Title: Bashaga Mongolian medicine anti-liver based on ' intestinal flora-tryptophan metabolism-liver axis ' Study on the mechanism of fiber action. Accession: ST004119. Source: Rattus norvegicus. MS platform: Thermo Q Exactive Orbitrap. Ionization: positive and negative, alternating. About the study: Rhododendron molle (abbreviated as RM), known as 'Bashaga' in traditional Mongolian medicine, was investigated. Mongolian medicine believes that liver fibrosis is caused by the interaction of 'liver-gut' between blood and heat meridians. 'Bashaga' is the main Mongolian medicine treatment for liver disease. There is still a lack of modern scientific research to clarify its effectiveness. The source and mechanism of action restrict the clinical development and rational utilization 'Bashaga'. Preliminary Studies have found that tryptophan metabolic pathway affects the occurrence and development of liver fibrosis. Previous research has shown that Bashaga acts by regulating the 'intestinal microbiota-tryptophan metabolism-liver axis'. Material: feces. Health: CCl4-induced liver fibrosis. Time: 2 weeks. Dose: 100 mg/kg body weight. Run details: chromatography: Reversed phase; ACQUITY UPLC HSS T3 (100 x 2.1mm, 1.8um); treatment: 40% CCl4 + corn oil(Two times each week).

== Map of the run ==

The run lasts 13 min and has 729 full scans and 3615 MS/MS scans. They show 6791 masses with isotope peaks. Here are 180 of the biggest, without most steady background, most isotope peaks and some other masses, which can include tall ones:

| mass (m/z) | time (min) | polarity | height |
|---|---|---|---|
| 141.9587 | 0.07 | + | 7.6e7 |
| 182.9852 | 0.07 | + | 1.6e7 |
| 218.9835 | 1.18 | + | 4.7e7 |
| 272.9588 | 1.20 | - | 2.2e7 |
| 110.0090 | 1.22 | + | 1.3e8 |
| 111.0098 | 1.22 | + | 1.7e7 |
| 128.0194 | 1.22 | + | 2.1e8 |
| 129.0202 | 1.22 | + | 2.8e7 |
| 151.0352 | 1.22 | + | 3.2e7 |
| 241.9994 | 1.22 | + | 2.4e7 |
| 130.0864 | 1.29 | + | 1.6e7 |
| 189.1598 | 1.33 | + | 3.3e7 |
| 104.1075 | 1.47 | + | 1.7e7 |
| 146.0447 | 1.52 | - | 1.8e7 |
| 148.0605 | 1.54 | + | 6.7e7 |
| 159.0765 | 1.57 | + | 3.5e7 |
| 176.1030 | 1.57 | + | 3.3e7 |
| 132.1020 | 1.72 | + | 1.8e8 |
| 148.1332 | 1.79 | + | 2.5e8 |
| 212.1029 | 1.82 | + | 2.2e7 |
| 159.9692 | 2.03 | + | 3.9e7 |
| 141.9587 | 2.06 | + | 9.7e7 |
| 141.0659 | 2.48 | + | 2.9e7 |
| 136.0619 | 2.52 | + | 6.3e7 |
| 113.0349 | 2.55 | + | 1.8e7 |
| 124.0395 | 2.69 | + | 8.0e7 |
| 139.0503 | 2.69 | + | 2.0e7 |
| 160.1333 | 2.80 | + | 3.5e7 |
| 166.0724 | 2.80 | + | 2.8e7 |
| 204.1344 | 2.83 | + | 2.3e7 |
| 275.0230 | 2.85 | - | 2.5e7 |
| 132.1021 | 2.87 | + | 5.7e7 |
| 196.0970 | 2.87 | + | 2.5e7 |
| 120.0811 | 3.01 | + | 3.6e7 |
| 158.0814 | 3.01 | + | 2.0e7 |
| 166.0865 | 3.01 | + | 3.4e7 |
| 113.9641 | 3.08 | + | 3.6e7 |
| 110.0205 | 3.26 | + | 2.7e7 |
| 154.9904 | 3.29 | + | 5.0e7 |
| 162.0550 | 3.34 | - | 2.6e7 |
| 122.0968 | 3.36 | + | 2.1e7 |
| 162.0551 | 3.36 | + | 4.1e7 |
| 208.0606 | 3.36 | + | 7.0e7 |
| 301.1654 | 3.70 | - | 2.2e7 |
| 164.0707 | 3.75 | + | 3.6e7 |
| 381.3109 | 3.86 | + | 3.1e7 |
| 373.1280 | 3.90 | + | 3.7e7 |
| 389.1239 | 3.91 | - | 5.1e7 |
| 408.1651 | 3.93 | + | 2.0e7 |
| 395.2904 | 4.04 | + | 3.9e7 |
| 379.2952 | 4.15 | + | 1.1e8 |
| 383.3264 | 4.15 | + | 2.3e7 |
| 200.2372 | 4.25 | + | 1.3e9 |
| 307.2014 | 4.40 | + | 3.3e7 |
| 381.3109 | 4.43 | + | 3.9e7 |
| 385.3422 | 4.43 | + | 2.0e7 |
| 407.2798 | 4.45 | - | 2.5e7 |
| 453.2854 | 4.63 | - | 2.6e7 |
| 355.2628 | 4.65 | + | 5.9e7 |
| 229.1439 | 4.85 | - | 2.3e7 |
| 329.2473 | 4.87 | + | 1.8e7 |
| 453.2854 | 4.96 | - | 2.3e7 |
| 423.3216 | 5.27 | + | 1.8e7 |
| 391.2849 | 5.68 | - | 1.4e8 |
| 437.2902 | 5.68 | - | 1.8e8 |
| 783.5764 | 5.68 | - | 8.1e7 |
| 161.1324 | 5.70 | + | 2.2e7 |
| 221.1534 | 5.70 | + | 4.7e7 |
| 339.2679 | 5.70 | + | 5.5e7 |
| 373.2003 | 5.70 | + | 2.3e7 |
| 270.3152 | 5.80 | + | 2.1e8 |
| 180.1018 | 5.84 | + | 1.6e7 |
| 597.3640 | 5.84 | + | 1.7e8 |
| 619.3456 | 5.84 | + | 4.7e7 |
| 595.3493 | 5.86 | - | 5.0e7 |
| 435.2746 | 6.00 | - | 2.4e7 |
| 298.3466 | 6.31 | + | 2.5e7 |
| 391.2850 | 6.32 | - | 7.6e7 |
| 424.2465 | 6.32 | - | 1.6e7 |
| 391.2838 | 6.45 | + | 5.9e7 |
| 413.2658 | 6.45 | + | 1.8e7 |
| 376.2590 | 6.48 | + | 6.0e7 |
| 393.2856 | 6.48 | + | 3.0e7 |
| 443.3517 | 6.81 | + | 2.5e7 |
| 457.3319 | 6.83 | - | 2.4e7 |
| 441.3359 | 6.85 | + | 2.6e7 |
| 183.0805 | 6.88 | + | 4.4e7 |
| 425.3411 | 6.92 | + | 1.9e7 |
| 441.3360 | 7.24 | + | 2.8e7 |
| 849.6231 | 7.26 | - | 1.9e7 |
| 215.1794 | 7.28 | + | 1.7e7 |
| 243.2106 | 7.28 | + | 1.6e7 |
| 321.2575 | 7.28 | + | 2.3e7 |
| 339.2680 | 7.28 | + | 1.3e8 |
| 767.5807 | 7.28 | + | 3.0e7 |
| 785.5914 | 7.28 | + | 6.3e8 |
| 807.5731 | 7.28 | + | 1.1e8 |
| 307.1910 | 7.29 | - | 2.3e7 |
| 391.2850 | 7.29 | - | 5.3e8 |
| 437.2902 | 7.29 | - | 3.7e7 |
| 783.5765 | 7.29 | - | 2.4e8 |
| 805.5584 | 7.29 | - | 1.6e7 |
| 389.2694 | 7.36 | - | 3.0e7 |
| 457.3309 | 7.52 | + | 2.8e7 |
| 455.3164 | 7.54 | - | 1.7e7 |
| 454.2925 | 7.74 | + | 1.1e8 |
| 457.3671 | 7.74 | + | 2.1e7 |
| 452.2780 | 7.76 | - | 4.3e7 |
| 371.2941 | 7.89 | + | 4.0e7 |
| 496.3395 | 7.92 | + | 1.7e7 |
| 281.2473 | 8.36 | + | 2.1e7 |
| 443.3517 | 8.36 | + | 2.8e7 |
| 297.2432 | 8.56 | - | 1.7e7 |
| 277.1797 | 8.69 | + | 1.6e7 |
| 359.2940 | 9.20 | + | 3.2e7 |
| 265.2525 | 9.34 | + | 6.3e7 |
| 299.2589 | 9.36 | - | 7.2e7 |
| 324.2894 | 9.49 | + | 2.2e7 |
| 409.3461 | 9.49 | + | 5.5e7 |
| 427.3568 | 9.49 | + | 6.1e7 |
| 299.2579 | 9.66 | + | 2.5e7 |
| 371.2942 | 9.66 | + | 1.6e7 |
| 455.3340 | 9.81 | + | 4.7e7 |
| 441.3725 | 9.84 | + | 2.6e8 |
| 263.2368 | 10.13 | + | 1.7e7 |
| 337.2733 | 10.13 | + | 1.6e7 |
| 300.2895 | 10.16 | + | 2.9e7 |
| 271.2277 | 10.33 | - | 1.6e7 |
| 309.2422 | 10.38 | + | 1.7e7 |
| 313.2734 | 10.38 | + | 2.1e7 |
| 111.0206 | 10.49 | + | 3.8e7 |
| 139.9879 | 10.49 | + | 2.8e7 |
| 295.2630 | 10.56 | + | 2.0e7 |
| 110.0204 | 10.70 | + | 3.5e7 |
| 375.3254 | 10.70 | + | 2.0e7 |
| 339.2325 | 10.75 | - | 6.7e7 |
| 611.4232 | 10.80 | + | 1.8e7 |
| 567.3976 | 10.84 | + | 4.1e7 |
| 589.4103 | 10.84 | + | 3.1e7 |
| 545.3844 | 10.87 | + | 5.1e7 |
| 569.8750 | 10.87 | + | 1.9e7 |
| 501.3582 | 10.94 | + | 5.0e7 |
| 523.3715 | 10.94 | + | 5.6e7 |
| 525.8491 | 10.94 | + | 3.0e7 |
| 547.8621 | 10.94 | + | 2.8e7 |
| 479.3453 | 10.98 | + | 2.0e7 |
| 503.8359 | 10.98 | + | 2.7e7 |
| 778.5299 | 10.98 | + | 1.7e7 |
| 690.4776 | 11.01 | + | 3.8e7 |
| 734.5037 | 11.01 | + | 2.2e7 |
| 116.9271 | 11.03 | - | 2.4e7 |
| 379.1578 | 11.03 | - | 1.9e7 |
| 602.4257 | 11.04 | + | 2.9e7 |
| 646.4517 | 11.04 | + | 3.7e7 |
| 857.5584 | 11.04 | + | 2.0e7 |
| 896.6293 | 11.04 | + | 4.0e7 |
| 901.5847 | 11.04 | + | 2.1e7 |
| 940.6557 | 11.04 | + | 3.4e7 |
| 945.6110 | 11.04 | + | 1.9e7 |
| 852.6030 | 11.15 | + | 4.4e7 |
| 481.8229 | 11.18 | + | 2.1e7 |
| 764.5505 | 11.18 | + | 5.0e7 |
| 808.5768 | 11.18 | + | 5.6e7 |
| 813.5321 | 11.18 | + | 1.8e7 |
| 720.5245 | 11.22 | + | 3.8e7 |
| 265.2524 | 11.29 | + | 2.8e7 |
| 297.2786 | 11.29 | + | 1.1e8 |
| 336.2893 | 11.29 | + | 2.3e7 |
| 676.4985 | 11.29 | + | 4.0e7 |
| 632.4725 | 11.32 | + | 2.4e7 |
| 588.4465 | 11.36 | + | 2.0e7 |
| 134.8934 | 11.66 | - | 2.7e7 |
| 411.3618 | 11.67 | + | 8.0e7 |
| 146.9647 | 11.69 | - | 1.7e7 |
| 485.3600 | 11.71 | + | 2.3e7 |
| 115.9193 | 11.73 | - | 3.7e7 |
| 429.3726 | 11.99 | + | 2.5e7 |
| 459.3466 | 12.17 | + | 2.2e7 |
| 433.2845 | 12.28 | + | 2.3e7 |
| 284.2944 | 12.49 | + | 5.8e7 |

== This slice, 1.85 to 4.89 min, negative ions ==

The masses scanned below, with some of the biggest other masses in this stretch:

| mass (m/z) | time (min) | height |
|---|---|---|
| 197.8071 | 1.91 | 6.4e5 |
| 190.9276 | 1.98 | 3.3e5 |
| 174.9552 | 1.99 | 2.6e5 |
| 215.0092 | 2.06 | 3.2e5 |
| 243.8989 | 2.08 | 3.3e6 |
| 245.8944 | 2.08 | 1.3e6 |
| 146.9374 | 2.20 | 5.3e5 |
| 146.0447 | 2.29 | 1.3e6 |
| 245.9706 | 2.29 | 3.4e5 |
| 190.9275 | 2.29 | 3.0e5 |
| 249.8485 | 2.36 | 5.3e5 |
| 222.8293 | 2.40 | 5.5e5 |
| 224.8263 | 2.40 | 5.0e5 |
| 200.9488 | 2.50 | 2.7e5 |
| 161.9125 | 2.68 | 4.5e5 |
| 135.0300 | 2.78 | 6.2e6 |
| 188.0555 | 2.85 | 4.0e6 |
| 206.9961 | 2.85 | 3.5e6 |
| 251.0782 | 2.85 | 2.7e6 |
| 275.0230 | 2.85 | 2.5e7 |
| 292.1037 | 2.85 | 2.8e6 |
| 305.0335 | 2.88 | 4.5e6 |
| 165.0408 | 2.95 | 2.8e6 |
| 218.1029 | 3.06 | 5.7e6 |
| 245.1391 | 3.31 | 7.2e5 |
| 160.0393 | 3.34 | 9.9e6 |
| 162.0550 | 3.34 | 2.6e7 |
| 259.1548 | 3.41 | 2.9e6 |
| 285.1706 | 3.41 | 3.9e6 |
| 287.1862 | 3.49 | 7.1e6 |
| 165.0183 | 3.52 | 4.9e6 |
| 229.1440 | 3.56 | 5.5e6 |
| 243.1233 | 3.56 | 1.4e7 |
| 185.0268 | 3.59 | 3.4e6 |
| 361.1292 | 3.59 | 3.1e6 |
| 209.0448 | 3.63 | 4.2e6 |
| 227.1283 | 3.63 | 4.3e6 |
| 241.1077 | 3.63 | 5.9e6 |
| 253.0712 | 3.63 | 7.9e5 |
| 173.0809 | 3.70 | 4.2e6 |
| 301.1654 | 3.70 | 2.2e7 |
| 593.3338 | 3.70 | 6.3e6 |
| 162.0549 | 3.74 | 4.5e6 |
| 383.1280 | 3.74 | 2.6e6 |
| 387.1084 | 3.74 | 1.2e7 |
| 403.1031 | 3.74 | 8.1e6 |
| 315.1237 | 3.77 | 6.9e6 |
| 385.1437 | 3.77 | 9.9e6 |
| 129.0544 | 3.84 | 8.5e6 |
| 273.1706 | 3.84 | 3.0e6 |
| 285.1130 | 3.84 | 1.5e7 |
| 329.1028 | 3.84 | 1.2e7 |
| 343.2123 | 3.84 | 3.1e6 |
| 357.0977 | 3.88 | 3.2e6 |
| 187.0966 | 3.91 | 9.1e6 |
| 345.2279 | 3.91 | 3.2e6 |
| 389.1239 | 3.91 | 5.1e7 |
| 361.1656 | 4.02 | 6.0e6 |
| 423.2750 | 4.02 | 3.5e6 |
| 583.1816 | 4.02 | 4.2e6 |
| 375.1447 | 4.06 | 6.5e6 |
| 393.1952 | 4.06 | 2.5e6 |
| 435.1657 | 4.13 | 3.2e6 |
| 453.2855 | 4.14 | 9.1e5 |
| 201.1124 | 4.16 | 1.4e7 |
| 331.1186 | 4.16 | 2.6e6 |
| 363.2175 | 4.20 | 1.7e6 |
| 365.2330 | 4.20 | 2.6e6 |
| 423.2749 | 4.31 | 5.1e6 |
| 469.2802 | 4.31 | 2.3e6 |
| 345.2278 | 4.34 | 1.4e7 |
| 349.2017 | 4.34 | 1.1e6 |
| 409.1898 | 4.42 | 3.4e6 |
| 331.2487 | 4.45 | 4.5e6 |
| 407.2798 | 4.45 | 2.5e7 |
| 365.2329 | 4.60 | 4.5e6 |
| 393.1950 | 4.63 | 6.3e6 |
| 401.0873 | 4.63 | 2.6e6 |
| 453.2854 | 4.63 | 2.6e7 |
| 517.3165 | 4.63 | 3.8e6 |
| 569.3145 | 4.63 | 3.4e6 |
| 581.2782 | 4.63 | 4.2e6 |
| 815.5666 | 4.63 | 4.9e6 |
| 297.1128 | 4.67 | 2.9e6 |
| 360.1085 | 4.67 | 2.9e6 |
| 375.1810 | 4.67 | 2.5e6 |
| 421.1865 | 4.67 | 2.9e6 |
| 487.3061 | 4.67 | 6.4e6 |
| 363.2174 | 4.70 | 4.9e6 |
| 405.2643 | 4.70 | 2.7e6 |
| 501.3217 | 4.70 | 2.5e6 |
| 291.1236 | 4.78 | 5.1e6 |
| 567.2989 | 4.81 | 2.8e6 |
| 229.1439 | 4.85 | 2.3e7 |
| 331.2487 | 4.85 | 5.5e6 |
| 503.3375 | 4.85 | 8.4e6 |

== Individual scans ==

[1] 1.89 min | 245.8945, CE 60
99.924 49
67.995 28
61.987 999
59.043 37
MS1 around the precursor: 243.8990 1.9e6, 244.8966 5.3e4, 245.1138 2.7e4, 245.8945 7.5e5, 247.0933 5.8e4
Likely inorganic or metal-containing ion. Confidence 0.80.

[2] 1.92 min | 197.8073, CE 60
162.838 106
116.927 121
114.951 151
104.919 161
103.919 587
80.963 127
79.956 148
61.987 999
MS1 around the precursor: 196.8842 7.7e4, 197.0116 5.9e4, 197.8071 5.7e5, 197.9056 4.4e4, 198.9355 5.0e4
Likely inorganic or metal-containing ion. Confidence 0.80.

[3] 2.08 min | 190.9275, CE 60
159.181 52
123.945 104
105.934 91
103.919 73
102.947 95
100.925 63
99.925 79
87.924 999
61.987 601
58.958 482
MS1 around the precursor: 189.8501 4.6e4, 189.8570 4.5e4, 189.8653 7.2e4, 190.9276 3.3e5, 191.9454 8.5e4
Likely inorganic or metal-containing ion. Confidence 0.80.

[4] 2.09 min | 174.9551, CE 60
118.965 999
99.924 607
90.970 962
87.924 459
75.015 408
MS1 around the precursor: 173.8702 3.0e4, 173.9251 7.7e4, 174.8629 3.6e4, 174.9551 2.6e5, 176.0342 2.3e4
Likely inorganic or metal-containing ion. Confidence 0.65.

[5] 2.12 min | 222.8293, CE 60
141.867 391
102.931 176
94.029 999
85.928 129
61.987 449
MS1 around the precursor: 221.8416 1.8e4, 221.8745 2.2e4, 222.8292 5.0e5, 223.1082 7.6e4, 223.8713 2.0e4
Likely inorganic or metal-containing ion. A better scan would help confirm this. Confidence 0.78.

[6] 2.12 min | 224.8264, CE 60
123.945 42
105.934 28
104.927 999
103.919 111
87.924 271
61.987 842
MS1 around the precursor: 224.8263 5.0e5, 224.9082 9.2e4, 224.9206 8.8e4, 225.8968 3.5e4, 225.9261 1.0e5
Likely inorganic or metal-containing ion. Confidence 0.80.

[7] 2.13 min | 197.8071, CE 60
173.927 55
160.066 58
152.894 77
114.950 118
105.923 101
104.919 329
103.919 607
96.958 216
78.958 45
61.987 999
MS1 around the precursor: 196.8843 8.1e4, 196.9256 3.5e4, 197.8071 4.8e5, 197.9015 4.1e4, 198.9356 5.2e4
Likely inorganic or metal-containing ion. Confidence 0.80.

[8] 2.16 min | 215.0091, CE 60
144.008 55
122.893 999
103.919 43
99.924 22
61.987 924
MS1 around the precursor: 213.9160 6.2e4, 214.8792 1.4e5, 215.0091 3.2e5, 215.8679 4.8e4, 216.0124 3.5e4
Likely inorganic or metal-containing ion. Confidence 0.80.

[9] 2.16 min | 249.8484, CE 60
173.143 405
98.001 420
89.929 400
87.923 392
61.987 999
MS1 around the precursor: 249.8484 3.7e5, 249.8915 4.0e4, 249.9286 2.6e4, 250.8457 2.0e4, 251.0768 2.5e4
Likely inorganic or metal-containing ion. Confidence 0.65.

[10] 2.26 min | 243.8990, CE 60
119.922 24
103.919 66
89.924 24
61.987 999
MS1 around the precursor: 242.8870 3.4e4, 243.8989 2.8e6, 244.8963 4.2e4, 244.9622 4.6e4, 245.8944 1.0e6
Likely inorganic or metal-containing ion. A better scan would help confirm this. Confidence 0.78.

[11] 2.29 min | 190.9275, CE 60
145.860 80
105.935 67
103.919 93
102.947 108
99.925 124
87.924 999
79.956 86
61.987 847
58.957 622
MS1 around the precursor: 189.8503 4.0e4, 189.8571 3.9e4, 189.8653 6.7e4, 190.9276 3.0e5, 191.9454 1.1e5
Likely inorganic or metal-containing ion. Confidence 0.80.

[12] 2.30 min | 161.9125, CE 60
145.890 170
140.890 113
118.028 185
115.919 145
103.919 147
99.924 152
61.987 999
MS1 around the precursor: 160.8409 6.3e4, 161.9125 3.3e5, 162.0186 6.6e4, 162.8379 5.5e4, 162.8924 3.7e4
Likely inorganic or metal-containing ion. Confidence 0.80.

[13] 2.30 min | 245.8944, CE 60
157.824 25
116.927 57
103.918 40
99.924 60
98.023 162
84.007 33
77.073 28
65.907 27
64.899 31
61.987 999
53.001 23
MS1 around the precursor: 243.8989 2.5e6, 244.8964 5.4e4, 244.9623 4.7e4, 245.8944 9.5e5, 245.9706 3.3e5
Likely inorganic or metal-containing ion. Confidence 0.80.

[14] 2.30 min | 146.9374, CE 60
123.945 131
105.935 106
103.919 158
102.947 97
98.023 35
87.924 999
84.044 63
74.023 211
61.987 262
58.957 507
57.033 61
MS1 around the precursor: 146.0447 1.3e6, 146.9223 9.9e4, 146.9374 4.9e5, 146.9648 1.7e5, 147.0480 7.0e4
Likely inorganic or metal-containing ion. Confidence 0.80.

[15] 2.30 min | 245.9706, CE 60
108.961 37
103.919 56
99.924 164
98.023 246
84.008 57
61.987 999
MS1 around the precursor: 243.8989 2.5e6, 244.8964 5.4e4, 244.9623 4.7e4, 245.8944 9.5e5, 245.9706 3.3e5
Likely inorganic or metal-containing ion. Confidence 0.80. The spectrum may be mixed.

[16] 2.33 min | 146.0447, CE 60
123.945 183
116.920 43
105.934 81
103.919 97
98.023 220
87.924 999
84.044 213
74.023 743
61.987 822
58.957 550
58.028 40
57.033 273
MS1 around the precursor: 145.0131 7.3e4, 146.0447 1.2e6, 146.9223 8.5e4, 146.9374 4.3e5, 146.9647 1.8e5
Likely inorganic or metal-containing ion. Confidence 0.80.

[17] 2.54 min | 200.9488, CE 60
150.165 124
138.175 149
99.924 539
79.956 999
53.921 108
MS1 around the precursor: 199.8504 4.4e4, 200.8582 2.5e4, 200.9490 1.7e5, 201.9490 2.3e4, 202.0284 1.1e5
Likely inorganic or metal-containing ion. Confidence 0.65.

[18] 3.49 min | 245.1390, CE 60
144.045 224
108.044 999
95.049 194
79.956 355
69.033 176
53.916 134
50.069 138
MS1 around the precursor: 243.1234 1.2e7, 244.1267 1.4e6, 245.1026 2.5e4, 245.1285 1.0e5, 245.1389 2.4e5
Best ion formula, uncertain: C12H21O5-.

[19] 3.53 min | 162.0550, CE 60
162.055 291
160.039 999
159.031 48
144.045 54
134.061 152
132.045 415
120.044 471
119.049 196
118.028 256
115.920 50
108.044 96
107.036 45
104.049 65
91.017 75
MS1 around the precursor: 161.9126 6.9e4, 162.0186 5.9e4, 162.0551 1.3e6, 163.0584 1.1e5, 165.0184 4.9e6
Neutral losses: CO to 134.061, CH2O to 132.045, C2H2O to 120.044, HNCO to 119.049.

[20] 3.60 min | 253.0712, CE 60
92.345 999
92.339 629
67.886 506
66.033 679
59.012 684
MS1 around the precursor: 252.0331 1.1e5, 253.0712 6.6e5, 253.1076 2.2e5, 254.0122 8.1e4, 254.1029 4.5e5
Best ion formula, uncertain: C12H13O6-. A better scan would help confirm this. Some main peaks are unassigned, so the spectrum may be mixed.

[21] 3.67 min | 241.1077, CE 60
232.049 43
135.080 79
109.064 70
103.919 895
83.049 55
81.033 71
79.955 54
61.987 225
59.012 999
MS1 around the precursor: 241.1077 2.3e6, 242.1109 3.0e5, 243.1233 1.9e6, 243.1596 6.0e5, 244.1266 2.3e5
Likely inorganic or metal-containing ion. A better scan would help confirm this. Confidence 0.78.

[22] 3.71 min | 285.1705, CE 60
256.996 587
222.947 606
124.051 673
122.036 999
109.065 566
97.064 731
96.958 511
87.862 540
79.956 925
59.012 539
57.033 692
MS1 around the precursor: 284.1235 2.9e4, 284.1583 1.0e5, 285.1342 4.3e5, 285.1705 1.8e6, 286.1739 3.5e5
Best ion formula, uncertain: C15H25O5-. Some main peaks are unassigned, so the spectrum may be mixed.

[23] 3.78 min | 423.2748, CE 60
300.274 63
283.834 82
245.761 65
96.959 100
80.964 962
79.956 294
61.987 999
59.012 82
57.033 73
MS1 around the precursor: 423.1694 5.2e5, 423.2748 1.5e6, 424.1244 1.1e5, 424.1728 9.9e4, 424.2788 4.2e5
Best ion formula, uncertain: C24H39O6-. A better scan would help confirm this. Some main peaks are unassigned, so the spectrum may be mixed.

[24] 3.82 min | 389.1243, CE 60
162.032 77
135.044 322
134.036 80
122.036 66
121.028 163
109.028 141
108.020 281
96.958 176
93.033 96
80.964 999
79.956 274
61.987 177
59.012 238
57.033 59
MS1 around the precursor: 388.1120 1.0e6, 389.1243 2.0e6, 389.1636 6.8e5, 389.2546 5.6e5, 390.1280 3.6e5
Best ion formula, uncertain: C20H21O8-. This ion alone may not settle the call. Some main peaks are unassigned, so the spectrum may be mixed.

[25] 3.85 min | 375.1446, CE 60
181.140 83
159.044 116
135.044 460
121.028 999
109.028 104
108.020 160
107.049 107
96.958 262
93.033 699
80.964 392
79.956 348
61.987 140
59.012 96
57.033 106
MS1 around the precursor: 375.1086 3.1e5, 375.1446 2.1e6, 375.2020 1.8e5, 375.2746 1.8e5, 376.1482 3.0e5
Best ion formula, uncertain: C20H23O7-. A better scan would help confirm this. Some main peaks are unassigned, so the spectrum may be mixed.

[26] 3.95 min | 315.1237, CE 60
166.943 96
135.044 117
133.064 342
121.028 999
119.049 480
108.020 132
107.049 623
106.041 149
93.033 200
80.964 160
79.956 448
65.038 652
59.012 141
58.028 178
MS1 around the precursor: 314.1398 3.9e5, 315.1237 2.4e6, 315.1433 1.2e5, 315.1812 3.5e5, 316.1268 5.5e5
Ion formula C18H19O5-; adduct and structure open. Some main peaks are unassigned, so the spectrum may be mixed.

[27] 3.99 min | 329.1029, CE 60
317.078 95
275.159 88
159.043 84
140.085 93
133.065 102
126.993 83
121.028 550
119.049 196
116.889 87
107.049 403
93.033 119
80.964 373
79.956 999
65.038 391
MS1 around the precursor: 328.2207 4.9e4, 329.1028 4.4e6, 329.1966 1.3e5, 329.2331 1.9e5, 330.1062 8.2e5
Best ion formula, uncertain: C18H17O6-. A better scan would help confirm this. Some main peaks are unassigned, so the spectrum may be mixed.

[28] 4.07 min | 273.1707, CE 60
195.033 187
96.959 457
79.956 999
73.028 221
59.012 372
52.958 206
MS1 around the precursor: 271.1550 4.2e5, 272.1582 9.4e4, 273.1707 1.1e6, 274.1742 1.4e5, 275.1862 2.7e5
Best ion formula, uncertain: C14H25O5-. A better scan would help confirm this. Some main peaks are unassigned, so the spectrum may be mixed.

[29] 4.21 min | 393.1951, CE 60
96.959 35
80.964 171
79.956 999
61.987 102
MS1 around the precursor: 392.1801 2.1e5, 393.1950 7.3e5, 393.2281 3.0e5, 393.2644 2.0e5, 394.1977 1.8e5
Best ion formula, uncertain: C18H33O7S-. A better scan would help confirm this. Some main peaks are unassigned, so the spectrum may be mixed.

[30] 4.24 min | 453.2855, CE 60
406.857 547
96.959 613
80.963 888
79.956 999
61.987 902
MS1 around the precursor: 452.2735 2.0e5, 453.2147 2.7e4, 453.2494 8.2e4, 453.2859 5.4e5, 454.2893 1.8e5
Best ion formula, uncertain: C25H41O7-. Some main peaks are unassigned, so the spectrum may be mixed.

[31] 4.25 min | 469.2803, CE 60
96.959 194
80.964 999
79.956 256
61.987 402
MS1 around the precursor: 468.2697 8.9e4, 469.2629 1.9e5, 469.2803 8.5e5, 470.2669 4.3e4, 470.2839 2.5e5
Best ion formula, uncertain: C25H41O8-. This ion alone may not settle the call. Some main peaks are unassigned, so the spectrum may be mixed.

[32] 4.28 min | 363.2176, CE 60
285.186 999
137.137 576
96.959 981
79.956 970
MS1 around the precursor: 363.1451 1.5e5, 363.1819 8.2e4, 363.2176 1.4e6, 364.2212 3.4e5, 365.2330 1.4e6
Ion formula C21H31O5-; adduct and structure open. Some main peaks are unassigned, so the spectrum may be mixed.

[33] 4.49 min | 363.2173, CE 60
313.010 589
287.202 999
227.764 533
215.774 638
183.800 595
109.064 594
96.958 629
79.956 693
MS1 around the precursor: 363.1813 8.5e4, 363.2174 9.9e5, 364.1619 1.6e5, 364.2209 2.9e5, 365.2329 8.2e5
Best ion formula, uncertain: C21H31O5-. Some main peaks are unassigned, so the spectrum may be mixed.

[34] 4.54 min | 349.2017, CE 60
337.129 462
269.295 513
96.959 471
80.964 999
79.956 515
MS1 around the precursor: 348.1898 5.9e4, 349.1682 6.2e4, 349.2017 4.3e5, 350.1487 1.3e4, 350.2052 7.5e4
Best ion formula, uncertain: C20H29O5-. Some main peaks are unassigned, so the spectrum may be mixed.

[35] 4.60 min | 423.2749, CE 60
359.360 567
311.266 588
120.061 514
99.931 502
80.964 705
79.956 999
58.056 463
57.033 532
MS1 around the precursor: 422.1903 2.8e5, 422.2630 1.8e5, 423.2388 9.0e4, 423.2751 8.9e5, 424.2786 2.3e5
Best ion formula, uncertain: C24H39O6-. A better scan would help confirm this. Some main peaks are unassigned, so the spectrum may be mixed.

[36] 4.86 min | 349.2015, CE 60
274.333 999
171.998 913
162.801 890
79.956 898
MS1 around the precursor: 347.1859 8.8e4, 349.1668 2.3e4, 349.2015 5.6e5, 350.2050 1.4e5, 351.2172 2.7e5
Best ion formula, uncertain: C20H29O5-. Some main peaks are unassigned, so the spectrum may be mixed.

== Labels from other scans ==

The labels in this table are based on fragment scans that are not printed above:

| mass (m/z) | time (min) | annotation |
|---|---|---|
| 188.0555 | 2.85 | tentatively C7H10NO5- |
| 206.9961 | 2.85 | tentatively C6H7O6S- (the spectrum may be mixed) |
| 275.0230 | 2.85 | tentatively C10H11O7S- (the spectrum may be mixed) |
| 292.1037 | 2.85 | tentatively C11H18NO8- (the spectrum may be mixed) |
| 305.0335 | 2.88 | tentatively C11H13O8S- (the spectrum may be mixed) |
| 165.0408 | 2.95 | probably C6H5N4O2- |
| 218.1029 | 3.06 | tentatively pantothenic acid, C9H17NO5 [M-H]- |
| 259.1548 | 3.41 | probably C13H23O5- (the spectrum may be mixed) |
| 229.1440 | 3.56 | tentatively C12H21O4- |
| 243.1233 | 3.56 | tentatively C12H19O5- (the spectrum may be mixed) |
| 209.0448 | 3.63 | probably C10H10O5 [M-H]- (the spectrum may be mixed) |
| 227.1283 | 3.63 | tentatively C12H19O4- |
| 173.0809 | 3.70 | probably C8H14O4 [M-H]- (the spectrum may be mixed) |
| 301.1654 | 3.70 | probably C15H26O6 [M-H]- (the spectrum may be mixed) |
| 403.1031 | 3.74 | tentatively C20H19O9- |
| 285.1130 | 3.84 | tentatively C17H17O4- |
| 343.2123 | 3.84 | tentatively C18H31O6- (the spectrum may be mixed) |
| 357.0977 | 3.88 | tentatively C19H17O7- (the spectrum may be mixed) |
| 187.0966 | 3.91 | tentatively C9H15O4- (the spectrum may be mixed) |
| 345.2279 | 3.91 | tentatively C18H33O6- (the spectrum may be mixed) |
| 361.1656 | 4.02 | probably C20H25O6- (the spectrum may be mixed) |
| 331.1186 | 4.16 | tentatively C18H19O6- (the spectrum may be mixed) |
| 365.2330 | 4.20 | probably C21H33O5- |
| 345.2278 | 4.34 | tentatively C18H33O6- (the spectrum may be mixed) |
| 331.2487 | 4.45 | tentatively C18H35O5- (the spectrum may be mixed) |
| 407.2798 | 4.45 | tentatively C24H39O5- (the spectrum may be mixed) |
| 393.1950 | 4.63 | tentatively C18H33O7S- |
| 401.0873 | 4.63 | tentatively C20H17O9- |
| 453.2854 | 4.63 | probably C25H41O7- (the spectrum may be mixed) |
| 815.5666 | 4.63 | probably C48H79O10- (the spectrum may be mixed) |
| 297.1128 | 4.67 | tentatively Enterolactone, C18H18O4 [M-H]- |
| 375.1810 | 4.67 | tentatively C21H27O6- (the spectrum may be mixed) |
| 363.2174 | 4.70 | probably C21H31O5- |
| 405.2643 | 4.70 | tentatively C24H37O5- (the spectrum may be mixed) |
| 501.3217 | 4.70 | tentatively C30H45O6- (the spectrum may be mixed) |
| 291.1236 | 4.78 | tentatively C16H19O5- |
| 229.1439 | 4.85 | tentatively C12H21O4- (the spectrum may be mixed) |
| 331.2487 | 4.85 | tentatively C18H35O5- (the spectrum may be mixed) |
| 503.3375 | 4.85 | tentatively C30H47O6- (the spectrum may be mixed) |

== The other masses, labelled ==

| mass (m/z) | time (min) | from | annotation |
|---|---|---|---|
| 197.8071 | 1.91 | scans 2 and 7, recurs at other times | probably an inorganic or metal-containing ion (perhaps background, or a peak's tail) |
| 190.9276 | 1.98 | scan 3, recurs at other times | probably an inorganic or metal-containing ion (perhaps background, or a peak's tail) |
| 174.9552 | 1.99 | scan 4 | probably an inorganic or metal-containing ion |
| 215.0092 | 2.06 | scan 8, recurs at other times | probably an inorganic or metal-containing ion (perhaps background, or a peak's tail) |
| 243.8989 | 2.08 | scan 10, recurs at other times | probably an inorganic or metal-containing ion (perhaps background, or a peak's tail) |
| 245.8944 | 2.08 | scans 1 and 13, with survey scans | probably an isotope peak of 243.8989 |
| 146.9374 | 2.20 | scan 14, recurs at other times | probably an inorganic or metal-containing ion (perhaps background, or a peak's tail) |
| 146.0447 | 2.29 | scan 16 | probably an inorganic or metal-containing ion |
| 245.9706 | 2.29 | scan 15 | probably an inorganic or metal-containing ion |
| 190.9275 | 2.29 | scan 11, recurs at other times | probably an inorganic or metal-containing ion (perhaps background, or a peak's tail) |
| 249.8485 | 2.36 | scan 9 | probably an inorganic or metal-containing ion |
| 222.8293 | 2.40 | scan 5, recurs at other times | probably an inorganic or metal-containing ion (perhaps background, or a peak's tail) |
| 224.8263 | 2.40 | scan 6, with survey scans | probably an isotope peak of 222.8293 |
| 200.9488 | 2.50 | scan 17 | probably an inorganic or metal-containing ion |
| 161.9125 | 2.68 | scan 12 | probably an inorganic or metal-containing ion |
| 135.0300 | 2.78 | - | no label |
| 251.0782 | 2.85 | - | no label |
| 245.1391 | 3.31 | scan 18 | tentatively C12H21O5- |
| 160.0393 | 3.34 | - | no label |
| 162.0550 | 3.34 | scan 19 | no label |
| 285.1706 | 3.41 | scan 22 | tentatively C15H25O5- (the spectrum may be mixed) |
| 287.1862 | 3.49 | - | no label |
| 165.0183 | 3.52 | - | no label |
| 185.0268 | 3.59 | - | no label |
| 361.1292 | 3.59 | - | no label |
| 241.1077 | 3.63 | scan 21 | probably an inorganic or metal-containing ion |
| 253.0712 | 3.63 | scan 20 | tentatively C12H13O6- (the spectrum may be mixed) |
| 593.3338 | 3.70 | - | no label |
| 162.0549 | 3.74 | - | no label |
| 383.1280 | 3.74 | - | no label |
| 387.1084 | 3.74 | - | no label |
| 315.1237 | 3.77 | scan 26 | probably C18H19O5- (the spectrum may be mixed) |
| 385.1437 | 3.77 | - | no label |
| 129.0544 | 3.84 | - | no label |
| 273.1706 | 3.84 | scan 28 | tentatively C14H25O5- (the spectrum may be mixed) |
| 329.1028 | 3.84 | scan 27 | tentatively C18H17O6- (the spectrum may be mixed) |
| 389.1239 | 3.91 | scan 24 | tentatively C20H21O8- (the spectrum may be mixed) |
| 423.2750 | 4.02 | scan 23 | tentatively C24H39O6- (the spectrum may be mixed) |
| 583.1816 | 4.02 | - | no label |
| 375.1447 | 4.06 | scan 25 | tentatively C20H23O7- (the spectrum may be mixed) |
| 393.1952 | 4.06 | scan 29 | tentatively C18H33O7S- (the spectrum may be mixed) |
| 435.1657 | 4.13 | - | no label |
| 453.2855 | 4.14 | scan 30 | tentatively C25H41O7- (the spectrum may be mixed) |
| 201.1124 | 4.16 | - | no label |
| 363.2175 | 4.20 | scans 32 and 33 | probably C21H31O5- (the spectrum may be mixed) |
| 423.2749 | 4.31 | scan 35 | tentatively C24H39O6- (the spectrum may be mixed) |
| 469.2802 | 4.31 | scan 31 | tentatively C25H41O8- (the spectrum may be mixed) |
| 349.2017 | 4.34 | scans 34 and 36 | tentatively C20H29O5- (the spectrum may be mixed) |
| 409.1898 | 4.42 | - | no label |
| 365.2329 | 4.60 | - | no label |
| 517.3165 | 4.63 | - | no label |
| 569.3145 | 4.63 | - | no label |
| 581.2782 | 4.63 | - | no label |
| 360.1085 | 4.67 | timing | probably [M+NO3]- of the molecule that gives 297.1128 (tentatively Enterolactone) |
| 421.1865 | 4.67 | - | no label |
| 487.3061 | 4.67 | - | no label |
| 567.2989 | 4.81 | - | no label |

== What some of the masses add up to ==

- At 4.67 min, 2 masses probably come from one molecule, tentatively Enterolactone (C18H18O4): 297.1128 [M-H]- and 360.1085 [M+NO3]-.